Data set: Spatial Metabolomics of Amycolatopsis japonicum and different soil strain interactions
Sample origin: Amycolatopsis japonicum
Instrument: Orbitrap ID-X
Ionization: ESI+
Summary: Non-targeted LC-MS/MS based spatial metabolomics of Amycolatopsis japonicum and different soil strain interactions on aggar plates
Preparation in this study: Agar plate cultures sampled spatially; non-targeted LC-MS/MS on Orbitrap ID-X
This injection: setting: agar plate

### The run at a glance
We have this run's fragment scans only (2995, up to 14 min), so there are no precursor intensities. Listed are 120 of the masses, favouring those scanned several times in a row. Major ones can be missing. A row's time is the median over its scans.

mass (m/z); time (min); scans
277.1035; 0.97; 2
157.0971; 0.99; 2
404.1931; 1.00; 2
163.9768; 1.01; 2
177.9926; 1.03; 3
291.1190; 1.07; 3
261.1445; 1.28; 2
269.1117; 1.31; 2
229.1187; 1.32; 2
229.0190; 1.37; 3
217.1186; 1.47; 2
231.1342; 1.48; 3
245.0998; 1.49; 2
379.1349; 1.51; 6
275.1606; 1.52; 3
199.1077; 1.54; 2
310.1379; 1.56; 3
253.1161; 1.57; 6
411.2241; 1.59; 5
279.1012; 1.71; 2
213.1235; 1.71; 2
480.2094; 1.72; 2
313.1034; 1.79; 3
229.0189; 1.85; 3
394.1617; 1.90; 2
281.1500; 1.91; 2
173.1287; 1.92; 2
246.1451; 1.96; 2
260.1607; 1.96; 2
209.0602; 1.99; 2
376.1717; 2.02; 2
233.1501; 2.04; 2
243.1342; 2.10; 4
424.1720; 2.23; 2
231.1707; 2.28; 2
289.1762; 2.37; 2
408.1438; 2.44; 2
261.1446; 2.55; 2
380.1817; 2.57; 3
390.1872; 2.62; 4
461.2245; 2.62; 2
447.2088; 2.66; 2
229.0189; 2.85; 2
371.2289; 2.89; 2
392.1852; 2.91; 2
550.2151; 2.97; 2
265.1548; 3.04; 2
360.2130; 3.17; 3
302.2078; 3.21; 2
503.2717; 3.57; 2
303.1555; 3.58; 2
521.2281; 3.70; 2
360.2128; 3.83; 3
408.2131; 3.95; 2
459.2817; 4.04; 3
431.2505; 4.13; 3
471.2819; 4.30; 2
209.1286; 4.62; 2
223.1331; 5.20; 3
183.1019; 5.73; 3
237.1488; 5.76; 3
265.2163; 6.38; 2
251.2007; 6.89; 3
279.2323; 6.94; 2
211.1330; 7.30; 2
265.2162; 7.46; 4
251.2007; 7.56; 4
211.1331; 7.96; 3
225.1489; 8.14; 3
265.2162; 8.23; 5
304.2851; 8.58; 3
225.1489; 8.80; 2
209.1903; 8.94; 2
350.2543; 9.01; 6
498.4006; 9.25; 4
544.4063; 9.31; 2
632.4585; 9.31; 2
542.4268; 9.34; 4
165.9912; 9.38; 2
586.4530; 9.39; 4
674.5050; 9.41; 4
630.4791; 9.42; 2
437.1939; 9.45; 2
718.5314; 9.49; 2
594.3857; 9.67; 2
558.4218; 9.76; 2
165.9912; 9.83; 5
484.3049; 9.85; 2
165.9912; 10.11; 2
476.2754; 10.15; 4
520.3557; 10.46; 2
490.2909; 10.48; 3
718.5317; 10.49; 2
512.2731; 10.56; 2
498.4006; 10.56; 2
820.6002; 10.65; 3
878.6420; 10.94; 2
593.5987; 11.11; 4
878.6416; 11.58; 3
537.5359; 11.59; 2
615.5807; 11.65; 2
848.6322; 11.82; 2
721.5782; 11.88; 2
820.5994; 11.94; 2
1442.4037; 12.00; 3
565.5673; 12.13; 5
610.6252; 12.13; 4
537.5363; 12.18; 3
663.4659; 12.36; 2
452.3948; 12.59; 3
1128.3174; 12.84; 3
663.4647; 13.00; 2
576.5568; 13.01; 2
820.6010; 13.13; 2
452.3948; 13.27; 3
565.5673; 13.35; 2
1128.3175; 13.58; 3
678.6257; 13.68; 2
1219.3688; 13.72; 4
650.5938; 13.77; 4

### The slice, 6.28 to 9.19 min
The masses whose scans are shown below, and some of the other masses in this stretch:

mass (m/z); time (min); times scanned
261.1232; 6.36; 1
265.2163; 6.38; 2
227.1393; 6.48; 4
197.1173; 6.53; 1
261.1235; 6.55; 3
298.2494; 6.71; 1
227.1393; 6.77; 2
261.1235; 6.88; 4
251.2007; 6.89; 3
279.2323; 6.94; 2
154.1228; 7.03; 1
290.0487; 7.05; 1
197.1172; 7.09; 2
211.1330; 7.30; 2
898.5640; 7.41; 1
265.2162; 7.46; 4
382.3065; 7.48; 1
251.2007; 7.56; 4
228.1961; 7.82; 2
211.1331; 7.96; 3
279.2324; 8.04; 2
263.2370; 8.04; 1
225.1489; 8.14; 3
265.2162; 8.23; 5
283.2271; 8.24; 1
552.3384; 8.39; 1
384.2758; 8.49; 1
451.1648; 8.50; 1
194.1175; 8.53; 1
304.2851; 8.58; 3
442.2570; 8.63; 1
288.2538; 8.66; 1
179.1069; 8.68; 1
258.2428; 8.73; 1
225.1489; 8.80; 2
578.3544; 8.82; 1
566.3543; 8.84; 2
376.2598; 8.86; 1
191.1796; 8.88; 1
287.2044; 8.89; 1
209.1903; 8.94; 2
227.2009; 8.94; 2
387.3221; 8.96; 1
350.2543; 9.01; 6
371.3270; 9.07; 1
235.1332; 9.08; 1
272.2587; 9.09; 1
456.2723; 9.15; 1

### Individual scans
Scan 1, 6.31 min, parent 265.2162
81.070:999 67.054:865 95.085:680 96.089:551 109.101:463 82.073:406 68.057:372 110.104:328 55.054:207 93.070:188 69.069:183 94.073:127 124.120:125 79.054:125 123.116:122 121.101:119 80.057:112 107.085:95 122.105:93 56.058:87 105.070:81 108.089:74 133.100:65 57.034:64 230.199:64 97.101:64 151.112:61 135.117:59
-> Ion formula C17H29O2+; adduct and structure open. Estimated probability 1.00.
Peaks:
- 55.054 = C4H7+
- 57.034 = C3H5O+
- 67.054 = C5H7+ (C12H22O2 lost)
- 69.069 = C5H9+ (C12H20O2 lost)
- 79.054 = C6H7+ (C11H22O2 lost)
- 81.070 = C6H9+ (C11H20O2 lost)
- 93.070 = C7H9+ (C10H20O2 lost)
- 95.085 = C7H11+ (C10H18O2 lost)
- 97.101 = C7H13+ (C10H16O2 lost)
- 105.070 = C8H9+ (C9H20O2 lost)
- 107.085 = C8H11+ (C9H18O2 lost)
- 109.101 = C8H13+ (C9H16O2 lost)
- 121.101 = C9H13+ (C8H16O2 lost)
- 123.116 = C9H15+ (C8H14O2 lost)
- 133.100 = C10H13+ (C7H16O2 lost)
- 135.117 = C10H15+ (C7H14O2 lost)
- 151.112 = C10H15O+ (C7H14O lost)

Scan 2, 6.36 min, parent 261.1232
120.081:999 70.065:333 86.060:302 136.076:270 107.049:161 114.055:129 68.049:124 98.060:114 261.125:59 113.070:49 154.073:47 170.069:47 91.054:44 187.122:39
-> Ion formula C14H17N2O3+; adduct and structure open. Estimated probability 1.00. Class: Carboxylic acids and derivatives.
Peaks:
- 68.049 = C4H6N+ (C10H11NO3 lost)
- 70.065 = C4H8N+ (C10H9NO3 lost)
- 86.060 = C4H8NO+ (C10H9NO2 lost)
- 91.054 = C7H7+ (C7H10N2O3 lost)
- 98.060 = C5H8NO+ (C9H9NO2 lost)
- 107.049 = C7H7O+ (C7H10N2O2 lost)
- 113.070 = C5H9N2O+ (C9H8O2 lost)
- 114.055 = C5H8NO2+ (C9H9NO lost)
- 120.081 = C8H10N+ (C6H7NO3 lost)
- 136.076 = C8H10NO+ (C6H7NO2 lost)
- 261.125 = C14H17N2O3+ (precursor)

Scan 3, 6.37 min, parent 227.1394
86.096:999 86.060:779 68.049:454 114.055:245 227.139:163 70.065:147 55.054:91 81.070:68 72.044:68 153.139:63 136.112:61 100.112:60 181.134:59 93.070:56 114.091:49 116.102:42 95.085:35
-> Level 3: C11H18N2O3 | [M+H]+ | cyclo(L-Leu-L-4-Hyp) or isomer | CC(C)CC1NC(=O)C2CC(O)CN2C1=O.
Peaks:
- 68.049 = C4H6N+ (C7H13NO3 lost)
- 70.065 = C4H8N+ (C7H11NO3 lost)
- 72.044 = C3H6NO+ (C8H13NO2 lost)
- 81.070 = C6H9+ (C5H10N2O3 lost)
- 86.060 = C4H8NO+ (C7H11NO2 lost)
- 86.096 = C5H12N+ (C6H7NO3 lost)
- 93.070 = C7H9+ (C4H10N2O3 lost)
- 114.055 = C5H8NO2+ (C6H11NO lost)
- 114.091 = C6H12NO+ (C5H7NO2 lost)
- 136.112 = C9H14N+ (C2H5NO3 lost)
- 153.139 = C9H17N2+ (C2H2O3 lost)
- 181.134 = C10H17N2O+ (CH2O2 lost)
- 227.139 = C11H19N2O3+ (precursor)

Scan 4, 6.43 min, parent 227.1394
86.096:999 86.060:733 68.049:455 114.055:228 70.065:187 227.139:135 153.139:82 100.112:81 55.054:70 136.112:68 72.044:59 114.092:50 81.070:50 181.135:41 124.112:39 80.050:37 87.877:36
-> [M+H]+ of C11H18N2O3. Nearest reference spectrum cyclo(L-Leu-L-4-Hyp), CC(C)CC1NC(=O)C2CC(O)CN2C1=O; the fit is partial, so an isomer is as likely.
Peaks:
- 68.049 = C4H6N+ (C7H13NO3 lost)
- 70.065 = C4H8N+ (C7H11NO3 lost)
- 72.044 = C3H6NO+ (C8H13NO2 lost)
- 80.050 = C5H6N+ (C6H13NO3 lost)
- 81.070 = C6H9+ (C5H10N2O3 lost)
- 86.060 = C4H8NO+ (C7H11NO2 lost)
- 86.096 = C5H12N+ (C6H7NO3 lost)
- 114.055 = C5H8NO2+ (C6H11NO lost)
- 114.092 = C6H12NO+ (C5H7NO2 lost)
- 124.112 = C8H14N+ (C3H5NO3 lost)
- 136.112 = C9H14N+ (C2H5NO3 lost)
- 153.139 = C9H17N2+ (C2H2O3 lost)
- 227.139 = C11H19N2O3+ (precursor)

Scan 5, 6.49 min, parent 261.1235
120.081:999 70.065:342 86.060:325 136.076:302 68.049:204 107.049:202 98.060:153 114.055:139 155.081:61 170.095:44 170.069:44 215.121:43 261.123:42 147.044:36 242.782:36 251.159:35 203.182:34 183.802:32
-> Ion formula C14H17N2O3+; adduct and structure open. Estimated probability 1.00. Class: Carboxylic acids and derivatives.
Peaks:
- 68.049 = C4H6N+ (C10H11NO3 lost)
- 70.065 = C4H8N+ (C10H9NO3 lost)
- 86.060 = C4H8NO+ (C10H9NO2 lost)
- 98.060 = C5H8NO+ (C9H9NO2 lost)
- 107.049 = C7H7O+ (C7H10N2O2 lost)
- 114.055 = C5H8NO2+ (C9H9NO lost)
- 120.081 = C8H10N+ (C6H7NO3 lost)
- 136.076 = C8H10NO+ (C6H7NO2 lost)
- 155.081 = C7H11N2O2+ (C7H6O lost)
- 261.123 = C14H17N2O3+ (precursor)

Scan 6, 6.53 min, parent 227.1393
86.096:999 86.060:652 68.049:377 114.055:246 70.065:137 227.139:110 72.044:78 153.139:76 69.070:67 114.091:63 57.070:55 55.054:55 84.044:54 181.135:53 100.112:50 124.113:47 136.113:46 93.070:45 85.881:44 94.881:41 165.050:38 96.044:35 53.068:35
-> [M+H]+ of C11H18N2O3. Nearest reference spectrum cyclo(L-Leu-L-4-Hyp), CC(C)CC1NC(=O)C2CC(O)CN2C1=O; the fit is partial, so an isomer is as likely.
Peaks:
- 68.049 = C4H6N+ (C7H13NO3 lost)
- 69.070 = C5H9+ (C6H10N2O3 lost)
- 70.065 = C4H8N+ (C7H11NO3 lost)
- 72.044 = C3H6NO+ (C8H13NO2 lost)
- 86.060 = C4H8NO+ (C7H11NO2 lost)
- 86.096 = C5H12N+ (C6H7NO3 lost)
- 93.070 = C7H9+ (C4H10N2O3 lost)
- 96.044 = C5H6NO+ (C6H13NO2 lost)
- 114.055 = C5H8NO2+ (C6H11NO lost)
- 114.091 = C6H12NO+ (C5H7NO2 lost)
- 124.113 = C8H14N+ (C3H5NO3 lost)
- 136.113 = C9H14N+ (C2H5NO3 lost)
- 153.139 = C9H17N2+ (C2H2O3 lost)
- 227.139 = C11H19N2O3+ (precursor)

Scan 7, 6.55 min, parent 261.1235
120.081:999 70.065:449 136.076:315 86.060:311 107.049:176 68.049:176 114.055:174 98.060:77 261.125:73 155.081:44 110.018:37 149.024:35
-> C14H17N2O3+; most likely C14H16N2O3 as [M+H]+. No structure assigned. Estimated probability 0.94.
Peaks:
- 68.049 = C4H6N+ (C10H11NO3 lost)
- 70.065 = C4H8N+ (C10H9NO3 lost)
- 86.060 = C4H8NO+ (C10H9NO2 lost)
- 98.060 = C5H8NO+ (C9H9NO2 lost)
- 107.049 = C7H7O+ (C7H10N2O2 lost)
- 114.055 = C5H8NO2+ (C9H9NO lost)
- 120.081 = C8H10N+ (C6H7NO3 lost)
- 136.076 = C8H10NO+ (C6H7NO2 lost)
- 155.081 = C7H11N2O2+ (C7H6O lost)
- 261.125 = C14H17N2O3+ (precursor)

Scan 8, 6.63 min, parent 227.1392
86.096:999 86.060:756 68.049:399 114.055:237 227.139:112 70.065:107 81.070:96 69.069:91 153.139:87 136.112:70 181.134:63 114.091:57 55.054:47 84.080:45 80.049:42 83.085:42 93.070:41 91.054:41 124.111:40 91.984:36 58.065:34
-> C11H18N2O3, [M+H]+: cyclo(L-Leu-L-4-Hyp) or an isomer (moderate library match). CC(C)CC1NC(=O)C2CC(O)CN2C1=O.
Peaks:
- 58.065 = C3H8N+ (C8H11NO3 lost)
- 68.049 = C4H6N+ (C7H13NO3 lost)
- 69.069 = C5H9+ (C6H10N2O3 lost)
- 70.065 = C4H8N+ (C7H11NO3 lost)
- 80.049 = C5H6N+ (C6H13NO3 lost)
- 81.070 = C6H9+ (C5H10N2O3 lost)
- 83.085 = C6H11+ (C5H8N2O3 lost)
- 86.060 = C4H8NO+ (C7H11NO2 lost)
- 86.096 = C5H12N+ (C6H7NO3 lost)
- 93.070 = C7H9+ (C4H10N2O3 lost)
- 114.055 = C5H8NO2+ (C6H11NO lost)
- 114.091 = C6H12NO+ (C5H7NO2 lost)
- 124.111 = C8H14N+ (C3H5NO3 lost)
- 136.112 = C9H14N+ (C2H5NO3 lost)
- 153.139 = C9H17N2+ (C2H2O3 lost)
- 227.139 = C11H19N2O3+ (precursor)

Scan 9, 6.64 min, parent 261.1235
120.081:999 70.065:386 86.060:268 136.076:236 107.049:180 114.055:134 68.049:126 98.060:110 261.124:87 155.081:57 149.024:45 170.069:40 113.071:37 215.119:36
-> Ion formula C14H17N2O3+; adduct and structure open. Estimated probability 1.00. Class: Carboxylic acids and derivatives.
Peaks:
- 68.049 = C4H6N+ (C10H11NO3 lost)
- 70.065 = C4H8N+ (C10H9NO3 lost)
- 86.060 = C4H8NO+ (C10H9NO2 lost)
- 98.060 = C5H8NO+ (C9H9NO2 lost)
- 107.049 = C7H7O+ (C7H10N2O2 lost)
- 114.055 = C5H8NO2+ (C9H9NO lost)
- 120.081 = C8H10N+ (C6H7NO3 lost)
- 136.076 = C8H10NO+ (C6H7NO2 lost)
- 149.024 = C8H5O3+ (C6H12N2 lost)
- 155.081 = C7H11N2O2+ (C7H6O lost)
- 261.124 = C14H17N2O3+ (precursor)

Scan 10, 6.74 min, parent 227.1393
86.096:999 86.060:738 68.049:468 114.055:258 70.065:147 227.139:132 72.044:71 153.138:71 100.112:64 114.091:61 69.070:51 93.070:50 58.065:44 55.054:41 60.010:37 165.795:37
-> Tentative: cyclo(L-Leu-L-4-Hyp) (C11H18N2O3, [M+H]+), CC(C)CC1NC(=O)C2CC(O)CN2C1=O, or a close isomer.
Peaks:
- 58.065 = C3H8N+ (C8H11NO3 lost)
- 68.049 = C4H6N+ (C7H13NO3 lost)
- 69.070 = C5H9+ (C6H10N2O3 lost)
- 70.065 = C4H8N+ (C7H11NO3 lost)
- 72.044 = C3H6NO+ (C8H13NO2 lost)
- 86.060 = C4H8NO+ (C7H11NO2 lost)
- 86.096 = C5H12N+ (C6H7NO3 lost)
- 93.070 = C7H9+ (C4H10N2O3 lost)
- 114.055 = C5H8NO2+ (C6H11NO lost)
- 114.091 = C6H12NO+ (C5H7NO2 lost)
- 153.138 = C9H17N2+ (C2H2O3 lost)
- 227.139 = C11H19N2O3+ (precursor)

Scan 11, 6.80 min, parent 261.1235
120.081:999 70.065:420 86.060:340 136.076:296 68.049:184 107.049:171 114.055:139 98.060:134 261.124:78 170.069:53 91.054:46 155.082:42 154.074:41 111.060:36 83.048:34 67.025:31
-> C14H17N2O3+; most likely C14H16N2O3 as [M+H]+. No structure assigned. Estimated probability 0.94. Class: Carboxylic acids and derivatives.
Peaks:
- 68.049 = C4H6N+ (C10H11NO3 lost)
- 70.065 = C4H8N+ (C10H9NO3 lost)
- 86.060 = C4H8NO+ (C10H9NO2 lost)
- 91.054 = C7H7+ (C7H10N2O3 lost)
- 98.060 = C5H8NO+ (C9H9NO2 lost)
- 107.049 = C7H7O+ (C7H10N2O2 lost)
- 114.055 = C5H8NO2+ (C9H9NO lost)
- 120.081 = C8H10N+ (C6H7NO3 lost)
- 136.076 = C8H10NO+ (C6H7NO2 lost)
- 155.082 = C7H11N2O2+ (C7H6O lost)
- 261.124 = C14H17N2O3+ (precursor)

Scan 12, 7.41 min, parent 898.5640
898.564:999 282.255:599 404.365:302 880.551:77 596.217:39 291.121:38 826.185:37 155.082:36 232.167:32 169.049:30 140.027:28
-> Neutral losses: H2O to 880.551. By mass alone: 155.082 C7H11N2O2+.

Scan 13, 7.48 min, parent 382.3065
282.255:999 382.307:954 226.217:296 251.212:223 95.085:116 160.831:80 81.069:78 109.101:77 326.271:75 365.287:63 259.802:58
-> C21H40N3O3+; most likely C21H39N3O3 as [M+H]+. No structure assigned. Estimated probability 0.83.
Peaks:
- 81.069 = C6H9+
- 95.085 = C7H11+
- 109.101 = C8H13+
- 226.217 = C14H28NO+ (C7H12N2O2 lost)
- 251.212 = C15H27N2O+ (C6H13NO2 lost)
- 382.307 = C21H40N3O3+ (precursor)

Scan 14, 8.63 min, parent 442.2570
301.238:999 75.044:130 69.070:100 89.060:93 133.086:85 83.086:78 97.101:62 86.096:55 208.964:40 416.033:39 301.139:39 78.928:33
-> Ion formula C19H41NO8P+; adduct and structure open.

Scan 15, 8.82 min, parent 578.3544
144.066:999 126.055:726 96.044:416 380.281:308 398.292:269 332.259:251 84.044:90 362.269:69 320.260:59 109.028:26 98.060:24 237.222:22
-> By mass alone: 144.066 C6H10NO3+, 126.055 C6H8NO2+, 96.044 C5H6NO+, 84.044 C4H6NO+.

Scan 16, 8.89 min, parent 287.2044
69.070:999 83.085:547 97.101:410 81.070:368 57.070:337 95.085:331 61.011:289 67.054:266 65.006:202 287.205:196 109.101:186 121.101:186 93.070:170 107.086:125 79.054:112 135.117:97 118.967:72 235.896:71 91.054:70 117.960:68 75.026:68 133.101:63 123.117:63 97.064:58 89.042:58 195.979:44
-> Tentative formulas, best first: C16H31O2S+ 0.76. Assuming C16H31O2S+: peaks explained: 135.117 C10H15+, 133.101 C10H13+, 123.117 C9H15+, 121.101 C9H13+, 109.101 C8H13+, 107.086 C8H11+, 97.101 C7H13+, 97.064 C6H9O+, 95.085 C7H11+, 93.070 C7H9+, 91.054 C7H7+, 89.042 C4H9S+, 83.085 C6H11+, 81.070 C6H9+, 79.054 C6H7+, 75.026 C3H7S+, 69.070 C5H9+, 67.054 C5H7+, 65.006 CH5OS+, 61.011 C2H5S+, 57.070 C4H9+.

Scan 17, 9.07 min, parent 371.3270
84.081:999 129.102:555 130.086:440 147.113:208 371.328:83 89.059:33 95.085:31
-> Level 2: C21H42N2O3 | [M+H]+ | CCCCCCCCCCCCCCC(=O)NC(CCCCN)C(=O)O The spectrum does not place double bonds or branches.
Peaks:
- 84.081 = C5H10N+
- 95.085 = C7H11+
- 129.102 = C6H13N2O+
- 130.086 = C6H12NO2+
- 147.113 = C6H15N2O2+
- 371.328 = C21H43N2O3+ (precursor)

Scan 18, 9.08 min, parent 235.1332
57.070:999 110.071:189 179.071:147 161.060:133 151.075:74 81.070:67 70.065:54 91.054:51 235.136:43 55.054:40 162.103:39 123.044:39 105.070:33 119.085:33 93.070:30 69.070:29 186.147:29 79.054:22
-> Ion formula C14H19O3+; adduct and structure open. Estimated probability 1.00.
Peaks:
- 57.070 = C4H9+ (C10H10O3 lost)
- 81.070 = C6H9+ (C8H10O3 lost)
- 91.054 = C7H7+ (C7H12O3 lost)
- 151.075 = C9H11O2+ (C5H8O lost)
- 161.060 = C10H9O2+ (C4H10O lost)
- 179.071 = C10H11O3+ (C4H8 lost)

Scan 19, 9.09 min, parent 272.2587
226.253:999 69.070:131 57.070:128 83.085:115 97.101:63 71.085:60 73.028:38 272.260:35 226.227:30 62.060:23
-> C16H34NO2+; most likely C16H33NO2 as [M+H]+. No structure assigned. Estimated probability 0.95.
Peaks:
- 57.070 = C4H9+
- 69.070 = C5H9+
- 71.085 = C5H11+
- 83.085 = C6H11+ (C10H23NO2 lost)
- 97.101 = C7H13+ (C9H21NO2 lost)
- 226.253 = C15H32N+ (CH2O2 lost)
- 272.260 = C16H34NO2+ (precursor)
Chance of each structure for C16H33NO2 [M+H]+:
- 2-aminohexadecanoic acid, CCCCCCCCCCCCCCC(N)C(=O)O 52%
- none of these 48%

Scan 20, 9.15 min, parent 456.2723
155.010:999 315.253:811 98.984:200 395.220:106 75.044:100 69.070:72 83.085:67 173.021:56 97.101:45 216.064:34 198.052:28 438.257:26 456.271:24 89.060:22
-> Ion formula C20H43NO8P+; adduct and structure open. Estimated probability 1.00.
Peaks:
- 69.070 = C5H9+
- 75.044 = C3H7O2+
- 83.085 = C6H11+
- 97.101 = C7H13+
- 98.984 = H4O4P+
- 155.010 = C3H8O5P+
- 173.021 = C3H10O6P+
- 315.253 = C18H35O4+ (C2H8NO4P lost)
- 395.220 = C18H36O7P+ (C2H7NO lost)
- 456.271 = C20H43NO8P+ (precursor)

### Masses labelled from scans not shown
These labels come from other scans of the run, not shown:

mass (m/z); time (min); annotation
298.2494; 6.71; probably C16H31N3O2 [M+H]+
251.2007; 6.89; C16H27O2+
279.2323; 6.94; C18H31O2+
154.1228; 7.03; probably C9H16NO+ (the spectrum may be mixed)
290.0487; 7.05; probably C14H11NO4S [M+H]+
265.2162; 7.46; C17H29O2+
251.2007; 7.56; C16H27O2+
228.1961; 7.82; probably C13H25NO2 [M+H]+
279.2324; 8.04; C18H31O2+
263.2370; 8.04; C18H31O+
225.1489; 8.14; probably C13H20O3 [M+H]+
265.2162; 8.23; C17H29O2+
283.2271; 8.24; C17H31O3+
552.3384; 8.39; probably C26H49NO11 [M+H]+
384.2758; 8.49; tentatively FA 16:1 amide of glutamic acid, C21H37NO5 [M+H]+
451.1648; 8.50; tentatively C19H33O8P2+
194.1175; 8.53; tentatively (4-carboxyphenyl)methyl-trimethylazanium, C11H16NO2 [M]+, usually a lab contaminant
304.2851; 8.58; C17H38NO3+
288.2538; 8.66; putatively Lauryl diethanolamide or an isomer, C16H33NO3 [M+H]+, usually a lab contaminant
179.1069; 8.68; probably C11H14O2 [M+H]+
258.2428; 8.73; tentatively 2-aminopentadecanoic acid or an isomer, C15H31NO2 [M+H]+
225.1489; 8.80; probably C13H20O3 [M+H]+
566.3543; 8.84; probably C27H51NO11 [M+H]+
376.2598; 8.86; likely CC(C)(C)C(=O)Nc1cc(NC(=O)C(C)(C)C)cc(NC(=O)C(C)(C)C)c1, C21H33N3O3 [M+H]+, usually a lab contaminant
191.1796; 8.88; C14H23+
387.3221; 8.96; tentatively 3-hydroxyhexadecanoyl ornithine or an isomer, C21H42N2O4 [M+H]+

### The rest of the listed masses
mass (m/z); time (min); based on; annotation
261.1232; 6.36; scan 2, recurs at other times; C14H17N2O3+ (perhaps background, or a peak's tail)
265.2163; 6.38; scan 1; C17H29O2+
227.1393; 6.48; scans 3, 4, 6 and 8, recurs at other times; tentatively cyclo(L-Leu-L-4-Hyp) or an isomer, C11H18N2O3 [M+H]+ (perhaps background, or a peak's tail)
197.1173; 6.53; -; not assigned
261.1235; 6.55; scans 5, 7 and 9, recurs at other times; probably C14H16N2O3 [M+H]+ (perhaps background, or a peak's tail)
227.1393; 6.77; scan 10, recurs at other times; tentatively cyclo(L-Leu-L-4-Hyp) or an isomer, C11H18N2O3 [M+H]+ (perhaps background, or a peak's tail)
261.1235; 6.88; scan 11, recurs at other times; probably C14H16N2O3 [M+H]+ (perhaps background, or a peak's tail)
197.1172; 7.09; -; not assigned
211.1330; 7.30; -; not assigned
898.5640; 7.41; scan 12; not assigned
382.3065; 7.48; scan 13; probably C21H39N3O3 [M+H]+
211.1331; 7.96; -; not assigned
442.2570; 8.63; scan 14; probably C19H41NO8P+
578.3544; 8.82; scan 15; not assigned
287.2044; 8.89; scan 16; not assigned
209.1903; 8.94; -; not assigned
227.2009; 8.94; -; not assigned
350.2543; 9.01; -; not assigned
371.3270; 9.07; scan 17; putatively CCCCCCCCCCCCCCC(=O)NC(CCCCN)C(=O)O or an isomer, C21H42N2O3 [M+H]+
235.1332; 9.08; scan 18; C14H19O3+
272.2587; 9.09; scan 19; probably C16H33NO2 [M+H]+
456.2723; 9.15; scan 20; C20H43NO8P+